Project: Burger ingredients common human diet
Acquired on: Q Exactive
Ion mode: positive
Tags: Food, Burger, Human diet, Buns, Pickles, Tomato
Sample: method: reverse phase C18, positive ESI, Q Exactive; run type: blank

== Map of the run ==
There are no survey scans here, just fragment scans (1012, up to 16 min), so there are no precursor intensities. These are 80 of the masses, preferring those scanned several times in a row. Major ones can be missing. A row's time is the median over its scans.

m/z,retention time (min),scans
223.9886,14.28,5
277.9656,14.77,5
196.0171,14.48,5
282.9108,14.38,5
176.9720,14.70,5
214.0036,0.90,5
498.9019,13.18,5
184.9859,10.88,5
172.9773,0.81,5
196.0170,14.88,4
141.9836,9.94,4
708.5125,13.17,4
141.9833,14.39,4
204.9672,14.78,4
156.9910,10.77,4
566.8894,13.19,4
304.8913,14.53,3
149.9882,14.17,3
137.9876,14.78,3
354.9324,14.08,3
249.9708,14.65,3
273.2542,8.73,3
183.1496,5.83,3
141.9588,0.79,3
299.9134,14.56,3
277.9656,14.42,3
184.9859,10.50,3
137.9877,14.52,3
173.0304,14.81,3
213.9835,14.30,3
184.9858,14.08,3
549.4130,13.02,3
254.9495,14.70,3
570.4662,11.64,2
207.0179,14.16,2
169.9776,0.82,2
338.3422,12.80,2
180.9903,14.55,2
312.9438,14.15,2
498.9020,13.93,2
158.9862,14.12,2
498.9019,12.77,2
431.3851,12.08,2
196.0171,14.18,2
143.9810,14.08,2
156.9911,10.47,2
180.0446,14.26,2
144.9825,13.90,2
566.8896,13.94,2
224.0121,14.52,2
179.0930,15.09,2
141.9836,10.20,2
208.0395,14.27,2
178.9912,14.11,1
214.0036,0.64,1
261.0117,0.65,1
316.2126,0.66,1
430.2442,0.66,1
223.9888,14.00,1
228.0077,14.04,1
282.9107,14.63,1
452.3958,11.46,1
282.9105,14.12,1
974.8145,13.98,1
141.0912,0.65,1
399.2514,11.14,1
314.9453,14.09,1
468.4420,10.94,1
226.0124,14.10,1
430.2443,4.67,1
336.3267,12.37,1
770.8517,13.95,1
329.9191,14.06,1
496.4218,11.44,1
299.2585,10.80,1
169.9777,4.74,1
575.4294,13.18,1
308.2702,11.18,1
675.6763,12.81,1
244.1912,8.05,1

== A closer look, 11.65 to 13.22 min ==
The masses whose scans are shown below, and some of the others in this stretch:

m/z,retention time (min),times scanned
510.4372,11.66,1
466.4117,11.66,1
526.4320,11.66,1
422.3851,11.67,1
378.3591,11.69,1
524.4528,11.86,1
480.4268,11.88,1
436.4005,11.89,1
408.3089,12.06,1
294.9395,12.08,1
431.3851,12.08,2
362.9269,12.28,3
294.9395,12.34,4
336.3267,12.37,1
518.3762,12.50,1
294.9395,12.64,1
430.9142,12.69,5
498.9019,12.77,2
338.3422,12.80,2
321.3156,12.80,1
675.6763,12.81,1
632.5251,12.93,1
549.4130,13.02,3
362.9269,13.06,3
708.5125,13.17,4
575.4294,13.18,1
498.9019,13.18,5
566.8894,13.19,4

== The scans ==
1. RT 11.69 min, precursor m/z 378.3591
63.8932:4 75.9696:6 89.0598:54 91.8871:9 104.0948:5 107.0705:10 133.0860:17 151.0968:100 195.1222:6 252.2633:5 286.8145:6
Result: Tentative composition C21H48NO4+.
Fragment ions:
107.0705 = C4H11O3+
151.0968 = C6H15O4+
Possible structures for C21H44O4 [M+NH4]+ (probability):
0.47 2-[2-(2-pentadecoxyethoxy)ethoxy]ethanol, CCCCCCCCCCCCCCCOCCOCCOCCO
0.53 something else

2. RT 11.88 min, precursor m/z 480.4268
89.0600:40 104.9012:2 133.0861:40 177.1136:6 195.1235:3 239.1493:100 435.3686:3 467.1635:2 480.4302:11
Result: [M+NH4]+ of C26H54O6; a weak lead is 2-[2-[2-[2-(2-hexadecoxyethoxy)ethoxy]ethoxy]ethoxy]ethanol, CCCCCCCCCCCCCCCCOCCOCCOCCOCCOCCO or something close to it. Class: Organooxygen compounds.
Fragment ions:
239.1493 = C10H23O6+
480.4302 = precursor

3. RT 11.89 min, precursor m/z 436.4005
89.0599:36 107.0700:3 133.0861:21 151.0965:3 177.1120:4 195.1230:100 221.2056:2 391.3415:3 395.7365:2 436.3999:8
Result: [M+NH4]+ of C24H50O5; a weak lead is 2-[2-[2-(2-hexadecoxyethoxy)ethoxy]ethoxy]ethanol, CCCCCCCCCCCCCCCCOCCOCCOCCOCCO or something close to it. Class: Organooxygen compounds.
Fragment ions:
195.1230 = C8H19O5+
436.3999 = precursor

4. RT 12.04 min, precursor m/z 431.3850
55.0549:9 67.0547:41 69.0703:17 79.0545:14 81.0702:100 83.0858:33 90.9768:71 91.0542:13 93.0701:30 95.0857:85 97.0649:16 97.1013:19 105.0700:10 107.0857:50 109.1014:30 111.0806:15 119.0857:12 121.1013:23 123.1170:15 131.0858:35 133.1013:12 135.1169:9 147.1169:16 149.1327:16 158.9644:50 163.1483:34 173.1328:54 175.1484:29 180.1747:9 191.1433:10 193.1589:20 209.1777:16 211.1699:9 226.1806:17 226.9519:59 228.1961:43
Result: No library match. No confident formula.

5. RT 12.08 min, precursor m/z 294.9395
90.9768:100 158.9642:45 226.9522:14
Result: Likely salt cluster ion.

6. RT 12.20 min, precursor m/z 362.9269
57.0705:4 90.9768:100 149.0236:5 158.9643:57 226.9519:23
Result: Likely salt cluster ion.

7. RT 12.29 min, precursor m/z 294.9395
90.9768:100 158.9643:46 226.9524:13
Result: Likely salt cluster ion.

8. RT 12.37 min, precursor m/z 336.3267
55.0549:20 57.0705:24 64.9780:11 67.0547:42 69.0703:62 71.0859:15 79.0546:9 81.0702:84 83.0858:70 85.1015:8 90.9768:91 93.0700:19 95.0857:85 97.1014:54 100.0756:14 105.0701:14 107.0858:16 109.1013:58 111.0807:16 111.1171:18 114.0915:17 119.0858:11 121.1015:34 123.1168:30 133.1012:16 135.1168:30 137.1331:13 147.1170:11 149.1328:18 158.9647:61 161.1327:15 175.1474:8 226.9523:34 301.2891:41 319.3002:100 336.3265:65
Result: Tentatively the lipid FA 22:2 amide (C22H41NO, [M+H]+).
Fragment ions:
55.0549 = C4H7+
57.0705 = C4H9+
67.0547 = C5H7+
69.0703 = C5H9+
71.0859 = C5H11+
79.0546 = C6H7+
81.0702 = C6H9+
83.0858 = C6H11+
85.1015 = C6H13+
93.0700 = C7H9+
95.0857 = C7H11+
97.1014 = C7H13+
100.0756 = C5H10NO+
105.0701 = C8H9+
107.0858 = C8H11+
109.1013 = C8H13+
111.0807 = C7H11O+
111.1171 = C8H15+
114.0915 = C6H12NO+
119.0858 = C9H11+
121.1015 = C9H13+
123.1168 = C9H15+
133.1012 = C10H13+
135.1168 = C10H15+
137.1331 = C10H17+
147.1170 = C11H15+
149.1328 = C11H17+
161.1327 = C12H17+
175.1474 = C13H19+
301.2891 = C22H37+
319.3002 = C22H39O+
336.3265 = precursor

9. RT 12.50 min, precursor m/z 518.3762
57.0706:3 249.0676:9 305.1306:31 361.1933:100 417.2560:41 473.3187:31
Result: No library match. Formula candidates: C31H53NO3P+, score 0.23. Mass differences fit C2H7N to 473.3187.

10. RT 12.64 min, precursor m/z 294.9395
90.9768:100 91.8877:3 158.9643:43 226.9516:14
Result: Likely salt cluster ion.

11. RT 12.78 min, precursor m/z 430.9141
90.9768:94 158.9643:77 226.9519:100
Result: Likely salt cluster ion.

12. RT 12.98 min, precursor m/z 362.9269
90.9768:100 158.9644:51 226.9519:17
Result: Likely salt cluster ion.

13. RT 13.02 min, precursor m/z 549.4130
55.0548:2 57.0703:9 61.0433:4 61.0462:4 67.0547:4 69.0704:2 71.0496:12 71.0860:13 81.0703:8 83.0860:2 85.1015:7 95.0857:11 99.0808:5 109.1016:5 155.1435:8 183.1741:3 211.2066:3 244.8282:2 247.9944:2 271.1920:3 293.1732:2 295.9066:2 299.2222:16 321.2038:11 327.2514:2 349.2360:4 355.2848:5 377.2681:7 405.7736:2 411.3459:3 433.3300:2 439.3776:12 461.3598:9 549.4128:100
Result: C31H58NaO6+; most likely C31H58O6 as [M+Na]+. No structure assigned. Class: Glycerolipids.
Fragment ions:
55.0548 = C4H7+
57.0703 = C4H9+
67.0547 = C5H7+
69.0704 = C5H9+
71.0496 = C4H7O+
71.0860 = C5H11+
81.0703 = C6H9+
83.0860 = C6H11+
85.1015 = C6H13+
95.0857 = C7H11+
99.0808 = C6H11O+
109.1016 = C8H13+
155.1435 = C10H19O+
183.1741 = C12H23O+
211.2066 = C14H27O+
293.1732 = C15H26NaO4+
299.2222 = C17H31O4+
321.2038 = C17H30NaO4+
327.2514 = C17H36NaO4+
349.2360 = C19H34NaO4+
355.2848 = C21H39O4+
377.2681 = C21H38NaO4+
433.3300 = C25H46NaO4+
461.3598 = C27H50NaO4+
549.4128 = precursor

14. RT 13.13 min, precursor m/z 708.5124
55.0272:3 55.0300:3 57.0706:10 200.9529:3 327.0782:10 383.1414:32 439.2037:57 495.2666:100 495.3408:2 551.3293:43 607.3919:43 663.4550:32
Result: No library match. Formula candidates: C44H71NO4P+, score 0.17. Mass differences fit C2H7N to 663.4550.

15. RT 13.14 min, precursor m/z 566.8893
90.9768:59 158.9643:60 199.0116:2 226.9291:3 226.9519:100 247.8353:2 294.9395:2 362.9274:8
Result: Likely salt cluster ion.

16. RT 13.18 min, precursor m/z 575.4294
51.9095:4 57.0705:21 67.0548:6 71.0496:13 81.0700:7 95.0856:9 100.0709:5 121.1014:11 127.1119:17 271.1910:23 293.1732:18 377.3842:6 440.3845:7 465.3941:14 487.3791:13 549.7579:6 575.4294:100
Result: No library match. Formula candidates: C33H60NaO6+, score 0.16.

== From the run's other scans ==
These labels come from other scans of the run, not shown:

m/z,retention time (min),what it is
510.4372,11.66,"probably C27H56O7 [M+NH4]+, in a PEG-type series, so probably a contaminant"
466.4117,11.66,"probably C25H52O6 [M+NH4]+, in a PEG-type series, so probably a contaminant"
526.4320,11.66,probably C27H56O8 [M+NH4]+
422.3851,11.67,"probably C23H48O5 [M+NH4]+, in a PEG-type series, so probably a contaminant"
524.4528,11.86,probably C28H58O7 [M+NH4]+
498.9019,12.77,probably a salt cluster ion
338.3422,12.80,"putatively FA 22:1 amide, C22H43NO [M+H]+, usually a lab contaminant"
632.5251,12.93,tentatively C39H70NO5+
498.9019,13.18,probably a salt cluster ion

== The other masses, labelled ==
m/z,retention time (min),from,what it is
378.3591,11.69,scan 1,"tentatively C21H48NO4+, in a PEG-type series, so probably a contaminant"
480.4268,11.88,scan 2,"tentatively 2-[2-[2-[2-(2-hexadecoxyethoxy)ethoxy]ethoxy]ethoxy]ethanol or an isomer, C26H54O6 [M+NH4]+, usually a lab contaminant"
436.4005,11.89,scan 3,"tentatively 2-[2-[2-(2-hexadecoxyethoxy)ethoxy]ethoxy]ethanol or an isomer, C24H50O5 [M+NH4]+, usually a lab contaminant"
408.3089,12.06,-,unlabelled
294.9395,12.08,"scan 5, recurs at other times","probably a salt cluster ion (perhaps background, or a peak's tail)"
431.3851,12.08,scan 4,unlabelled
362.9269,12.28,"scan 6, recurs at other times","probably a salt cluster ion (perhaps background, or a peak's tail)"
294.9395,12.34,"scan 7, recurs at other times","probably a salt cluster ion (perhaps background, or a peak's tail)"
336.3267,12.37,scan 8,"tentatively FA 22:2 amide, C22H41NO [M+H]+, usually a lab contaminant"
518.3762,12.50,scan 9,unlabelled
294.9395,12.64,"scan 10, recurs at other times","probably a salt cluster ion (perhaps background, or a peak's tail)"
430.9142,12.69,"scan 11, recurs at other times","probably a salt cluster ion (perhaps background, or a peak's tail)"
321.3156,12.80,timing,"probably [M+H-NH3]+ of the molecule that gives 338.3422 (putatively FA 22:1 amide), usually a lab contaminant"
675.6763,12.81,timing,"probably [2M+H]+ of the molecule that gives 338.3422 (putatively FA 22:1 amide), usually a lab contaminant"
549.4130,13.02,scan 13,probably C31H58O6 [M+Na]+
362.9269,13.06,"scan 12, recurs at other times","probably a salt cluster ion (perhaps background, or a peak's tail)"
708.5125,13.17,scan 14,unlabelled
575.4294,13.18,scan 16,unlabelled
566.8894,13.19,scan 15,probably a salt cluster ion

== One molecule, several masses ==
- At 12.80 min, 3 masses probably come from one molecule, putatively FA 22:1 amide (C22H43NO), usually a lab contaminant: 338.3422 [M+H]+, 675.6763 [2M+H]+ and 321.3156 [M+H-NH3]+.